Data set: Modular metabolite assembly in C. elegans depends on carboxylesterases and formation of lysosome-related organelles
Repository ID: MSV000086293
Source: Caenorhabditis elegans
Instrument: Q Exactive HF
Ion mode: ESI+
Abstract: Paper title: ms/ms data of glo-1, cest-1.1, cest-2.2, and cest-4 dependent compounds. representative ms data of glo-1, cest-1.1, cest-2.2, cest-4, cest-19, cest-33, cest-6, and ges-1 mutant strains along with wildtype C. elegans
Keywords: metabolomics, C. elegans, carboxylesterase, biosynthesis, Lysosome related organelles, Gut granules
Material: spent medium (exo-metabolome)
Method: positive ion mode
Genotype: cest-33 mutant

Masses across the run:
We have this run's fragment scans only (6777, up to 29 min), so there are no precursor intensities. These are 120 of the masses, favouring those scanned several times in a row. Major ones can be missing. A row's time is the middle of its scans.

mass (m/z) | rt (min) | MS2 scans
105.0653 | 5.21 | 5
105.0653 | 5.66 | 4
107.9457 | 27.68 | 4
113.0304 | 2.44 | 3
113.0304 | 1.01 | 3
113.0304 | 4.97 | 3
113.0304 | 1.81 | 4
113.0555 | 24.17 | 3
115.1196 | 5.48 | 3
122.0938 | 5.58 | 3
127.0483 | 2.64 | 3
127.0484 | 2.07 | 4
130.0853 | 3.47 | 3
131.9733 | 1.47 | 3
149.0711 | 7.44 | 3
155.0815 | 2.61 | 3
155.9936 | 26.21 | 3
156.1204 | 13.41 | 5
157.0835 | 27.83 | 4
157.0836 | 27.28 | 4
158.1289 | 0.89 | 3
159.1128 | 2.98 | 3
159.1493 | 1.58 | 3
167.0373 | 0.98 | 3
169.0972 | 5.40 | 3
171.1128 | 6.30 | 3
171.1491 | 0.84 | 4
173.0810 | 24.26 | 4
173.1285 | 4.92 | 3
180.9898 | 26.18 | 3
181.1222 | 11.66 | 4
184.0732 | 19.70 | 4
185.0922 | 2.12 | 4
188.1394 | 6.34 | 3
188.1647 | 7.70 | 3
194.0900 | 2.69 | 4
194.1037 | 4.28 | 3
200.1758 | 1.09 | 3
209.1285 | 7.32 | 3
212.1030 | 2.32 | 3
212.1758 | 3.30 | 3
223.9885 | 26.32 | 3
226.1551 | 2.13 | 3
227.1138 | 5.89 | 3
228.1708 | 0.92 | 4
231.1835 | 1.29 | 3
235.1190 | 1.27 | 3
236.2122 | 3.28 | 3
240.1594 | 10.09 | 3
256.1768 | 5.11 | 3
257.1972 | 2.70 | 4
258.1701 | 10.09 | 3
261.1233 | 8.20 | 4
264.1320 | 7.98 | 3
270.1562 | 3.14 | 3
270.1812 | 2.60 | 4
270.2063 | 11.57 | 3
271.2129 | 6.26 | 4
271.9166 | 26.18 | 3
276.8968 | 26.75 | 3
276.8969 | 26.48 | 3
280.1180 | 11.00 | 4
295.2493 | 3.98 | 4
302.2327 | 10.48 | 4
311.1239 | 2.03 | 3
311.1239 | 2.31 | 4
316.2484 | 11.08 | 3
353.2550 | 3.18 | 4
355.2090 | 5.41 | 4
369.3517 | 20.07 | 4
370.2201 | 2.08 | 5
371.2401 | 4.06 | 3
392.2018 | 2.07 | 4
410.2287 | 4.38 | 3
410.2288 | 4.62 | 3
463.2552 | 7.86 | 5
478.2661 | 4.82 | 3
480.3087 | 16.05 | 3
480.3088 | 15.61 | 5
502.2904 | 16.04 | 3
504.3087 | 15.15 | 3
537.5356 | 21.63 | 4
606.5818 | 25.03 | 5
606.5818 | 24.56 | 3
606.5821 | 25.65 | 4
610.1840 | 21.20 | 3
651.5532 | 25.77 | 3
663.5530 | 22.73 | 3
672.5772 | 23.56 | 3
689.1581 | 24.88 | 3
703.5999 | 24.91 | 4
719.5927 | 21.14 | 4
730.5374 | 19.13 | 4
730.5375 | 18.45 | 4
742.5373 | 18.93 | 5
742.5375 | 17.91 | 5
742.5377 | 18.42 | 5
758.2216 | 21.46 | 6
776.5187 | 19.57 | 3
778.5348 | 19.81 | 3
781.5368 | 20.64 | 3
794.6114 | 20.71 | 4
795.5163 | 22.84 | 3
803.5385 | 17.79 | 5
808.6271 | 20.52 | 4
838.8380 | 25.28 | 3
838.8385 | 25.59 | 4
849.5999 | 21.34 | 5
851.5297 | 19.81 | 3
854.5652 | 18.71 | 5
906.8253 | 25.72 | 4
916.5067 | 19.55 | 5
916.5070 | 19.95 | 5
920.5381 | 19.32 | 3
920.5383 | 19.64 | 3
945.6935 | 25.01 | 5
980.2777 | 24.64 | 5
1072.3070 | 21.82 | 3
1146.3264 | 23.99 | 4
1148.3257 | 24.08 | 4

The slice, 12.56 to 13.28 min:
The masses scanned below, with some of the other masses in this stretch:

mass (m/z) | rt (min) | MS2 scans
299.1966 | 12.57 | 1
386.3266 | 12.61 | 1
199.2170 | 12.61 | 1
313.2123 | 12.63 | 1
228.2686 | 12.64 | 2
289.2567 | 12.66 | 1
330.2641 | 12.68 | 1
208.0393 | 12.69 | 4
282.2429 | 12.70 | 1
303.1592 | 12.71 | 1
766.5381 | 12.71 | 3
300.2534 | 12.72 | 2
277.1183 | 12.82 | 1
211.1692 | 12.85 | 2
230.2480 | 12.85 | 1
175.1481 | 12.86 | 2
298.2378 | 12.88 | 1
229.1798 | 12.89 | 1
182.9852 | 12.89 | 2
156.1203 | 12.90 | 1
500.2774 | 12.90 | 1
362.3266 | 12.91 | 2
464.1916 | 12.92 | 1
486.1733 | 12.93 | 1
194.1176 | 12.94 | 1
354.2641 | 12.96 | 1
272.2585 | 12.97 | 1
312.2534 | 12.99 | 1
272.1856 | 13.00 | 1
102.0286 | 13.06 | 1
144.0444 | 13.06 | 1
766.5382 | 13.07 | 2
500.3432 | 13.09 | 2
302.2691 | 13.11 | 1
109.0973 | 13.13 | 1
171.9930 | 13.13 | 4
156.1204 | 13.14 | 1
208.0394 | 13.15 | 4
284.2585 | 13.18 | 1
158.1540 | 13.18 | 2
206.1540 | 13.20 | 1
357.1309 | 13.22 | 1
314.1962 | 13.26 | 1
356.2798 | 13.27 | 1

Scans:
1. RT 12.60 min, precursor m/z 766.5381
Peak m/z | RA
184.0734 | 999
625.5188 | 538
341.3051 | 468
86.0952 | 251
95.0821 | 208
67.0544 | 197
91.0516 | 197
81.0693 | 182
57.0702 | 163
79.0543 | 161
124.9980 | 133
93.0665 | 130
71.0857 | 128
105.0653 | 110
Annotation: Composition C43H77NO8P+; not identified further. (p = 1.00). Likely class: Glycerophospholipids.
Assigned peaks: 57.0702 C4H9+ | 67.0544 C5H7+ | 71.0857 C5H11+ | 79.0543 C6H7+ | 81.0693 C6H9+ | 86.0952 C5H12N+ | 184.0734 C5H15NO4P+

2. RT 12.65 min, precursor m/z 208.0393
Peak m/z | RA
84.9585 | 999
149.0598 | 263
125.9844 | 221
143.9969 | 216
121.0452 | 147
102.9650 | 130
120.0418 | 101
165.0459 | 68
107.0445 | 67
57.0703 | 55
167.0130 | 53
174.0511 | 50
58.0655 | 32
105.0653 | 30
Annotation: Reads as inorganic or metal-containing ion. (p = 0.80)

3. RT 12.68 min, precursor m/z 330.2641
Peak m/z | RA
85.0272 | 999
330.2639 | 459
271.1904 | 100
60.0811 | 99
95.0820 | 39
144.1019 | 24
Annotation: Lipid: CAR 11:0 (C18H35NO4, [M+H]+).
Assigned peaks: 60.0811 C3H10N+ | 85.0272 C4H5O2+ | 271.1904 C15H27O4+ loss of C3H9N | 330.2639 C18H36NO4+ (precursor)

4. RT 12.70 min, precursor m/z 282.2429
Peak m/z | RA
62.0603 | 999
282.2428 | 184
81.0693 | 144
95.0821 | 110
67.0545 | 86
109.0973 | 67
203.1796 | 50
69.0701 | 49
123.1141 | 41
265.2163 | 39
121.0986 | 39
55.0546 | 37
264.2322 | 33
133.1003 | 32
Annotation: NAE 15:2, C17H31NO2, [M+H]+; N-acylethanolamine by its class-specific fragments. Double-bond position and branching are not determined.
Assigned peaks: 62.0603 C2H8NO+ | 67.0545 C5H7+ | 69.0701 C5H9+ | 81.0693 C6H9+ | 203.1796 C15H23+ | 282.2428 C17H32NO2+ (precursor)

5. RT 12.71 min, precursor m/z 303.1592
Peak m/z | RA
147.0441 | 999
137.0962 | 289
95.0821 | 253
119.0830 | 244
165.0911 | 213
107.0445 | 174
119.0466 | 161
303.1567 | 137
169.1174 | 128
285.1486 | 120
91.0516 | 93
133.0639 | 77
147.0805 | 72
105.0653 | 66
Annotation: Composition C18H23O4+; not identified further. (p = 0.99).
Assigned peaks: 133.0639 C9H9O+ | 137.0962 C9H13O+ | 147.0441 C9H7O2+ | 147.0805 C10H11O+ | 165.0911 C10H13O2+ | 303.1567 C18H23O4+ (precursor)

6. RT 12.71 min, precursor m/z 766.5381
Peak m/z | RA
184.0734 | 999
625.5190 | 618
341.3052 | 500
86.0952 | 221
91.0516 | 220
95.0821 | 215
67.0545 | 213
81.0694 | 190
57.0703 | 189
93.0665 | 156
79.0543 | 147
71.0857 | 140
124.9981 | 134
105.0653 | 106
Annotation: Composition C43H77NO8P+; not identified further. (p = 1.00). Likely class: Glycerophospholipids.
Assigned peaks: 57.0703 C4H9+ | 67.0545 C5H7+ | 71.0857 C5H11+ | 79.0543 C6H7+ | 81.0694 C6H9+ | 86.0952 C5H12N+ | 184.0734 C5H15NO4P+

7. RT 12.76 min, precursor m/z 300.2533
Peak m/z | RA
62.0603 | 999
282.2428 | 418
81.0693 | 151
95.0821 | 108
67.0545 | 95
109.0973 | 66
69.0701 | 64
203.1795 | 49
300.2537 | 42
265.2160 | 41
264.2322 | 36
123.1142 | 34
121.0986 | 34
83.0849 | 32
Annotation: Tentatively the lipid NAE 15:1;O (C17H33NO3, [M+H]+). (p = 0.73).
Assigned peaks: 62.0603 C2H8NO+ | 67.0545 C5H7+ | 69.0701 C5H9+ | 81.0693 C6H9+ | 203.1795 C15H23+ | 265.2160 C17H29O2+ loss of H2O + NH3 | 300.2537 C17H34NO3+ (precursor)

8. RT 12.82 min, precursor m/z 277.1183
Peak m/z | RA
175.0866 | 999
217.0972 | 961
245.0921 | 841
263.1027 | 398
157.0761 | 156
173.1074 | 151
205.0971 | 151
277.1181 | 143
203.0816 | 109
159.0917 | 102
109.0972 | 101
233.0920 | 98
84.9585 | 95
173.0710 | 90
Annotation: Likely formula C14H16N2O4 ([M+H]+, ion C14H17N2O4+). (p = 0.87).
Assigned peaks: 157.0761 C10H9N2+ | 159.0917 C10H11N2+ | 173.0710 C10H9N2O+ | 173.1074 C11H13N2+ | 175.0866 C10H11N2O+ | 203.0816 C11H11N2O2+ loss of C3H6O2 | 205.0971 C11H13N2O2+ loss of C3H4O2 | 217.0972 C12H13N2O2+ loss of C2H4O2 | 233.0920 C12H13N2O3+ loss of C2H4O | 245.0921 C13H13N2O3+ loss of CH4O | 263.1027 C13H15N2O4+ loss of CH2 | 277.1181 C14H17N2O4+ (precursor)

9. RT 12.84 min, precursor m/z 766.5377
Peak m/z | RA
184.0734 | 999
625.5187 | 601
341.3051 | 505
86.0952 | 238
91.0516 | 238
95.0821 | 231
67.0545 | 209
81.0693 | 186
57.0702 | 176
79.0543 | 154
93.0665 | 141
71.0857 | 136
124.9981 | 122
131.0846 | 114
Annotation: Composition C43H77NO8P+; not identified further. (p = 1.00). Likely class: Glycerophospholipids.
Assigned peaks: 57.0702 C4H9+ | 67.0545 C5H7+ | 71.0857 C5H11+ | 79.0543 C6H7+ | 81.0693 C6H9+ | 86.0952 C5H12N+ | 131.0846 C10H11+ | 184.0734 C5H15NO4P+

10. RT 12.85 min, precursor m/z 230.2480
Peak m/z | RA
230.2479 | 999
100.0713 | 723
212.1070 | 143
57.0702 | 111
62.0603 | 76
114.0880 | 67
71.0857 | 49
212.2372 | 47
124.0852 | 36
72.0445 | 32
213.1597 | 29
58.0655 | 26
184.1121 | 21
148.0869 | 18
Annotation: Likely formula C14H31NO ([M+H]+, ion C14H32NO+).

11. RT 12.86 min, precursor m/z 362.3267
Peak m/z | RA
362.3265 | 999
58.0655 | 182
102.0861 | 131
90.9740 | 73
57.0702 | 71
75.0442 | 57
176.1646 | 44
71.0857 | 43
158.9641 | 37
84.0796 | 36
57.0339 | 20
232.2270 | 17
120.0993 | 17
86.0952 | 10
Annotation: Likely formula C20H44NO4 ([M]+, ion C20H44NO4+). (p = 0.85).
Assigned peaks: 57.0339 C3H5O+ | 57.0702 C4H9+ | 58.0655 C3H8N+ | 71.0857 C5H11+ | 75.0442 C3H7O2+ | 84.0796 C5H10N+ | 86.0952 C5H12N+ | 176.1646 C9H22NO2+ | 232.2270 C13H30NO2+ | 362.3265 C20H44NO4+ (precursor)

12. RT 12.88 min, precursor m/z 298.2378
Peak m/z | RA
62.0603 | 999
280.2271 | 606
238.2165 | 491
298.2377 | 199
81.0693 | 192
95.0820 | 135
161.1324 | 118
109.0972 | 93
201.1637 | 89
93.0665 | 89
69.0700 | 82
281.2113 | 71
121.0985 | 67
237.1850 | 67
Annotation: Tentatively the lipid NAE 15:2;O (C17H31NO3, [M+H]+). (p = 0.68).
Assigned peaks: 62.0603 C2H8NO+ | 69.0700 C5H9+ | 81.0693 C6H9+ | 161.1324 C12H17+ | 201.1637 C15H21+ | 237.1850 C15H25O2+ loss of C2H7NO | 238.2165 C15H28NO+ loss of C2H4O2 | 298.2377 C17H32NO3+ (precursor)

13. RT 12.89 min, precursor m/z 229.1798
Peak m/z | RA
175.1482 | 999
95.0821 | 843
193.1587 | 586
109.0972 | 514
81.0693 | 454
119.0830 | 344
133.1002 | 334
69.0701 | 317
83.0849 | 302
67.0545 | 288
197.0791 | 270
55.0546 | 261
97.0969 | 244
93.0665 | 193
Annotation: Likely formula C13H24O3 ([M+H]+, ion C13H25O3+). (p = 0.91).
Assigned peaks: 55.0546 C4H7+ | 67.0545 C5H7+ | 69.0701 C5H9+ | 81.0693 C6H9+ | 83.0849 C6H11+ | 133.1002 C10H13+ | 175.1482 C13H19+ loss of 3 H2O | 193.1587 C13H21O+ loss of 2 H2O

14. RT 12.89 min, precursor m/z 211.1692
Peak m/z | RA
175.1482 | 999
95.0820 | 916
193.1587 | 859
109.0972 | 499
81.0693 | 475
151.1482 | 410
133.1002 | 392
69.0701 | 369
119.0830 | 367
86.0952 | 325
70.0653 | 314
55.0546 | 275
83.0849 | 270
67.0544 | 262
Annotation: Elutes with scan 13, and together they fit one molecule, C13H24O3, as [M+H]+ there and [M+H-H2O]+ here. Without that clue: Mass differences fit H2O to 193.1587, 2 H2O to 175.1482, C2H4O2 to 151.1482. Small ions: 83.0849 C6H11+, 81.0693 C6H9+, 69.0701 C5H9+, 67.0544 C5H7+.

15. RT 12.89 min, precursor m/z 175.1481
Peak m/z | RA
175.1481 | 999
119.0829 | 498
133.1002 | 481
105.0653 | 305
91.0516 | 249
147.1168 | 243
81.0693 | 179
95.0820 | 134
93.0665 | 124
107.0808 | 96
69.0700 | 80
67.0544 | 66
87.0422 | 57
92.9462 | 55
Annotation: Composition C13H19+; not identified further. A better scan would help confirm this.

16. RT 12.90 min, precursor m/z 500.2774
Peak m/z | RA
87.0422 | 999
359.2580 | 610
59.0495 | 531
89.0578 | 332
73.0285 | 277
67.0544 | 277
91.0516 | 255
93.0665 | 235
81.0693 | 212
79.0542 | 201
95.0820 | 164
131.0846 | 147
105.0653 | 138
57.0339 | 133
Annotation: Level 3: LPE 20:5 | C25H42NO7P | [M+H]+.
Assigned peaks: 57.0339 C3H5O+ | 59.0495 C3H7O+ | 67.0544 C5H7+ | 73.0285 C3H5O2+ | 79.0542 C6H7+ | 81.0693 C6H9+ | 131.0846 C10H11+

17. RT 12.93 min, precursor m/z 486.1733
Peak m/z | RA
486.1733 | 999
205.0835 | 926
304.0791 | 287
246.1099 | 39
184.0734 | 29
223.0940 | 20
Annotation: Unknown.

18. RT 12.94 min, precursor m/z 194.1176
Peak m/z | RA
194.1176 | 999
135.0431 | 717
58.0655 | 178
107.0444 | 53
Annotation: [M]+ of C11H16NO2; best candidate, uncertain: (4-carboxyphenyl)methyl-trimethylazanium, C[N+](C)(C)Cc1ccc(C(=O)O)cc1. (p = 0.58).
Assigned peaks: 58.0655 C3H8N+ | 135.0431 C8H7O2+ loss of C3H9N | 194.1176 C11H16NO2+ (precursor)
Chance of each structure for C11H16NO2 [M]+: (4-carboxyphenyl)methyl-trimethylazanium, C[N+](C)(C)Cc1ccc(C(=O)O)cc1 (58%) | (3-carboxyphenyl)methyl-trimethylazanium, C[N+](C)(C)Cc1cccc(C(=O)O)c1 (6%) | none of these (36%)

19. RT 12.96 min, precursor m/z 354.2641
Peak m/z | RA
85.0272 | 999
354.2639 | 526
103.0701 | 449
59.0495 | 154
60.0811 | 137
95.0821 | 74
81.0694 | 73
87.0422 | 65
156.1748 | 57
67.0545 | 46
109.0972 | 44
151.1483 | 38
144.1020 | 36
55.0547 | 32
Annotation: acylcarnitine; CAR 13:2; C20H35NO4; [M+H]+.
Assigned peaks: 59.0495 C3H7O+ | 60.0811 C3H10N+ | 67.0545 C5H7+ | 81.0694 C6H9+ | 85.0272 C4H5O2+ | 156.1748 C10H22N+ | 354.2639 C20H36NO4+ (precursor)

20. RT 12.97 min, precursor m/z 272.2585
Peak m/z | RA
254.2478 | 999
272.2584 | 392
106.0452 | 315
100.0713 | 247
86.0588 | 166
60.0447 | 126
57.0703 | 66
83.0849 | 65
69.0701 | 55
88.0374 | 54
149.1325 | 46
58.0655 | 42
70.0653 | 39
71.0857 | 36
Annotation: Composition C16H34NO2+; not identified further. (p = 1.00).
Assigned peaks: 57.0703 C4H9+ | 58.0655 C3H8N+ | 60.0447 C2H6NO+ | 69.0701 C5H9+ | 83.0849 C6H11+ | 86.0588 C4H8NO+ | 149.1325 C11H17+ | 254.2478 C16H32NO+ loss of H2O | 272.2584 C16H34NO2+ (precursor)

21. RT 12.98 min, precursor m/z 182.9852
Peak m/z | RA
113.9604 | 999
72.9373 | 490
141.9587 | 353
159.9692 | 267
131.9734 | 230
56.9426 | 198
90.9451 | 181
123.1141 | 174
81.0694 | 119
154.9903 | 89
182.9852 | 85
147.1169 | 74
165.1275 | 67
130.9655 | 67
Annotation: Reads as inorganic or metal-containing ion. (p = 0.80)

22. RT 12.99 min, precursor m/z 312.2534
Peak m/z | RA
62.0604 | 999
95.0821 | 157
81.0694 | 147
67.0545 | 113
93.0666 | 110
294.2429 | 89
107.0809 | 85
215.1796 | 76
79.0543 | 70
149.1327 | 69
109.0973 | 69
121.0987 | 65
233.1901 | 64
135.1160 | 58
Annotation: Composition C18H34NO3+; not identified further. May be an in-source fragment. (p = 0.99).
Assigned peaks: 62.0604 C2H8NO+ | 67.0545 C5H7+ | 79.0543 C6H7+ | 81.0694 C6H9+ | 135.1160 C10H15+ | 149.1327 C11H17+ | 215.1796 C16H23+ | 233.1901 C16H25O+

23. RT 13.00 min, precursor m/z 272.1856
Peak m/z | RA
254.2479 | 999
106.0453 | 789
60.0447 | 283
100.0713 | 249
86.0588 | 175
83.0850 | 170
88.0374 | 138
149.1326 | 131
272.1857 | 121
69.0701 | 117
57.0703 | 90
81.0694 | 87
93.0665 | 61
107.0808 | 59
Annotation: Likely formula C14H25NO4 ([M+H]+, ion C14H26NO4+). Some main peaks are unassigned, so the spectrum may be mixed.

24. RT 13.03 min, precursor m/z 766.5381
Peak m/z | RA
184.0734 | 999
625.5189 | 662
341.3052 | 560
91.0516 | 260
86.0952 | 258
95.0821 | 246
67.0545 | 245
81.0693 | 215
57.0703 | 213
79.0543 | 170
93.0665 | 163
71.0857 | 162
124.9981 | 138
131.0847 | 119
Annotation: Composition C43H77NO8P+; not identified further. (p = 1.00). Likely class: Glycerophospholipids.
Assigned peaks: 57.0703 C4H9+ | 67.0545 C5H7+ | 71.0857 C5H11+ | 79.0543 C6H7+ | 81.0693 C6H9+ | 86.0952 C5H12N+ | 131.0847 C10H11+ | 184.0734 C5H15NO4P+

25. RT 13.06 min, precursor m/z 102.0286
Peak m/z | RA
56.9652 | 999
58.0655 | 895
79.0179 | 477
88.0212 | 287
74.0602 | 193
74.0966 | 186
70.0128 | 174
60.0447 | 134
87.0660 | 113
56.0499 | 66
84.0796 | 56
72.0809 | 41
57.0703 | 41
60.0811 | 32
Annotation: No confident match or formula.

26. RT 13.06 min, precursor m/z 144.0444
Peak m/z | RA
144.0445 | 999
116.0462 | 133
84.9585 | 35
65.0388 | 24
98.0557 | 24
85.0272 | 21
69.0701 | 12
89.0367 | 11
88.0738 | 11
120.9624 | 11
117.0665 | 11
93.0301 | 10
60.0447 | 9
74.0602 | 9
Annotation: Composition C9H6NO+; not identified further.

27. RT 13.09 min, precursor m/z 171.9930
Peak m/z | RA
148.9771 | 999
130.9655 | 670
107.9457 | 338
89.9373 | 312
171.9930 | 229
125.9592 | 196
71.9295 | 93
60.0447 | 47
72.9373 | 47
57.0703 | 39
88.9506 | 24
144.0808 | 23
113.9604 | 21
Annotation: Reads as inorganic or metal-containing ion. (p = 0.80)

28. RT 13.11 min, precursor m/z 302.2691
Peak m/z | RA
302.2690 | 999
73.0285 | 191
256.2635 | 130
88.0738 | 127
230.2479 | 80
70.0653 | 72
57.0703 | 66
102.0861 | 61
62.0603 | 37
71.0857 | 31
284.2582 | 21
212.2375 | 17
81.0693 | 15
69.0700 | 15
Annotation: Likely formula C17H35NO3 ([M+H]+, ion C17H36NO3+). (p = 0.74).
Assigned peaks: 57.0703 C4H9+ | 62.0603 C2H8NO+ | 69.0700 C5H9+ | 70.0653 C4H8N+ | 71.0857 C5H11+ | 73.0285 C3H5O2+ | 81.0693 C6H9+ | 212.2375 C14H30N+ loss of C3H6O3 | 230.2479 C14H32NO+ loss of C3H4O2 | 256.2635 C16H34NO+ loss of CH2O2 | 284.2582 C17H34NO2+ loss of H2O | 302.2690 C17H36NO3+ (precursor)

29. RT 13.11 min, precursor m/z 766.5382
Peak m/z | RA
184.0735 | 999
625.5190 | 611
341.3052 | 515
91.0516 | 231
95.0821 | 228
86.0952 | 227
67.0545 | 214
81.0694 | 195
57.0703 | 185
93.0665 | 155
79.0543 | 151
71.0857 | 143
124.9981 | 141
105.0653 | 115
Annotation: Composition C43H77NO8P+; not identified further. (p = 1.00). Likely class: Glycerophospholipids.
Assigned peaks: 57.0703 C4H9+ | 67.0545 C5H7+ | 71.0857 C5H11+ | 79.0543 C6H7+ | 81.0694 C6H9+ | 86.0952 C5H12N+ | 184.0735 C5H15NO4P+

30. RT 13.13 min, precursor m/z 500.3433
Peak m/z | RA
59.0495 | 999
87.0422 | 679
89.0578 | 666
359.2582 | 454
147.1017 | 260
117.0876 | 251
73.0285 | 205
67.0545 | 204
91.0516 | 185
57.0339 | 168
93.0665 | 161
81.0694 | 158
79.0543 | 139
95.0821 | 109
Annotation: Small ions: 81.0694 C6H9+, 79.0543 C6H7+, 73.0285 C3H5O2+, 67.0545 C5H7+.

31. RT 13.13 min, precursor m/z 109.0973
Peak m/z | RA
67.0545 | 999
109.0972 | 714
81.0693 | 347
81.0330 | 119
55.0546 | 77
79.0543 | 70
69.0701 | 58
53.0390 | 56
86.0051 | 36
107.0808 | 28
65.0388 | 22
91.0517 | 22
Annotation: No confident match or formula.

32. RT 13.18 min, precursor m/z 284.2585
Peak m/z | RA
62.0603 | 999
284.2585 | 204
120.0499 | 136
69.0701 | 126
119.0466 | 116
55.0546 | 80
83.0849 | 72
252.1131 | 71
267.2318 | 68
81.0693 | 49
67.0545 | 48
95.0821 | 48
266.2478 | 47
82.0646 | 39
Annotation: Elutes with scan 28, and together they fit one molecule, C17H35NO3, as [M+H]+ there and [M+H-H2O]+ here. From this scan alone: N-acylethanolamine; NAE 15:1; C17H33NO2; [M+H]+.
Assigned peaks: 55.0546 C4H7+ | 62.0603 C2H8NO+ | 67.0545 C5H7+ | 69.0701 C5H9+ | 81.0693 C6H9+ | 83.0849 C6H11+ | 266.2478 C17H32NO+ loss of H2O | 267.2318 C17H31O2+ loss of NH3 | 284.2585 C17H34NO2+ (precursor)

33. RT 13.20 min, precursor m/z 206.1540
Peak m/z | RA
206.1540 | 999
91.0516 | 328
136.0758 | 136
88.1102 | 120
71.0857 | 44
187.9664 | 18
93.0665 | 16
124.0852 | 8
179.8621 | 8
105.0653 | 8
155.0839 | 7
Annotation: Tentative composition C13H20NO+. The call may need more than this one scan.

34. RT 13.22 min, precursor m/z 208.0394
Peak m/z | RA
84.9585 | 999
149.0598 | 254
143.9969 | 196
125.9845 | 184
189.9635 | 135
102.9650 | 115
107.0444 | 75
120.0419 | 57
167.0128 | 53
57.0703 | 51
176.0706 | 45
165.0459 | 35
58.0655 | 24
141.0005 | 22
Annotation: Reads as inorganic or metal-containing ion. (p = 0.80)

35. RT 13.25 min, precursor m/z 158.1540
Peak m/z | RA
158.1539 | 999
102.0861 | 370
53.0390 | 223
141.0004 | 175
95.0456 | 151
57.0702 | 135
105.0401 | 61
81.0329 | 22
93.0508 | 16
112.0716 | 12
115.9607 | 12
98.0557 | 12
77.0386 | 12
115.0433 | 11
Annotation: Tentative composition C9H20NO+.

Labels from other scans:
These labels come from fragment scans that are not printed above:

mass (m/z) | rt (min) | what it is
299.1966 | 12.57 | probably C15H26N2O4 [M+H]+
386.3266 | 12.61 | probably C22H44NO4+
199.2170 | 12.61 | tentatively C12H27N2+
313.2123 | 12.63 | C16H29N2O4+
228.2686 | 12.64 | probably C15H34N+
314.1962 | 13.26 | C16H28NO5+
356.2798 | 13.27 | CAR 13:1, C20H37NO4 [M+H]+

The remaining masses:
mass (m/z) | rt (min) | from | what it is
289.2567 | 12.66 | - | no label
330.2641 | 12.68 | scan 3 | CAR 11:0, C18H35NO4 [M+H]+
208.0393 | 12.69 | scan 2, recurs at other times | probably an inorganic or metal-containing ion (perhaps background, or a peak's tail)
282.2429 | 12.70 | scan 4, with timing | NAE 15:2, C17H31NO2 [M+H]+, though it may just be [M+H-H2O]+ of the molecule that gives 300.2534 (tentatively NAE 15:1;O)
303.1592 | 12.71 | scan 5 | C18H23O4+
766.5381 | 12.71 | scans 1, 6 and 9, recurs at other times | C43H77NO8P+ (perhaps background, or a peak's tail)
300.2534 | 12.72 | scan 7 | tentatively NAE 15:1;O, C17H33NO3 [M+H]+
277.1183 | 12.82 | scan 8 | probably C14H16N2O4 [M+H]+
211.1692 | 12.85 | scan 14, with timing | probably [M+H-H2O]+ of the molecule that gives 229.1798 (C13H24O3)
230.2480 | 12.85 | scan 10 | probably C14H31NO [M+H]+
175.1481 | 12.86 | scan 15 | probably C13H19+
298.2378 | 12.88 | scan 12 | tentatively NAE 15:2;O, C17H31NO3 [M+H]+
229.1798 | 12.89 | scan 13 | probably C13H24O3 [M+H]+
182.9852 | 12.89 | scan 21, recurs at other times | probably an inorganic or metal-containing ion (perhaps background, or a peak's tail)
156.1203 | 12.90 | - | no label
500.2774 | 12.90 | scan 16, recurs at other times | LPE 20:5, C25H42NO7P [M+H]+ (perhaps background, or a peak's tail)
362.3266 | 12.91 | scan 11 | probably C20H44NO4 [M]+
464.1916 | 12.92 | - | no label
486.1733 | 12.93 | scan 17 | no label
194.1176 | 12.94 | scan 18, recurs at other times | tentatively (4-carboxyphenyl)methyl-trimethylazanium, C11H16NO2 [M]+, usually a lab contaminant (perhaps background, or a peak's tail)
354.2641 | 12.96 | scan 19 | CAR 13:2, C20H35NO4 [M+H]+
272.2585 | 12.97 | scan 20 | C16H34NO2+
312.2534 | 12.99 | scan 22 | C18H34NO3+
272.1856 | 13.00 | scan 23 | probably C14H25NO4 [M+H]+ (the spectrum may be mixed)
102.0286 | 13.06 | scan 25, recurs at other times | no label (perhaps background, or a peak's tail)
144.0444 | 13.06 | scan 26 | probably C9H6NO+
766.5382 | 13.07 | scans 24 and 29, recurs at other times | C43H77NO8P+ (perhaps background, or a peak's tail)
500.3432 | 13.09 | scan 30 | no label
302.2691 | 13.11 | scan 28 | probably C17H35NO3 [M+H]+
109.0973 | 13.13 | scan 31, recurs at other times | no label (perhaps background, or a peak's tail)
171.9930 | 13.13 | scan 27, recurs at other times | probably an inorganic or metal-containing ion (perhaps background, or a peak's tail)
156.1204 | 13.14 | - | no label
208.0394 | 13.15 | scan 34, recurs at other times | probably an inorganic or metal-containing ion (perhaps background, or a peak's tail)
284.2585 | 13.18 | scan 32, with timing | NAE 15:1, C17H33NO2 [M+H]+, though it may just be [M+H-H2O]+ of the molecule that gives 302.2691 (C17H35NO3)
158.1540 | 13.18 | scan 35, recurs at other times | tentatively C9H20NO+ (perhaps background, or a peak's tail)
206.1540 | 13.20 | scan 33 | tentatively C13H20NO+
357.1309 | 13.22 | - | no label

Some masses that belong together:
- At 12.89 min, 2 masses probably come from one molecule, C13H24O3: 229.1798 [M+H]+ and 211.1692 [M+H-H2O]+.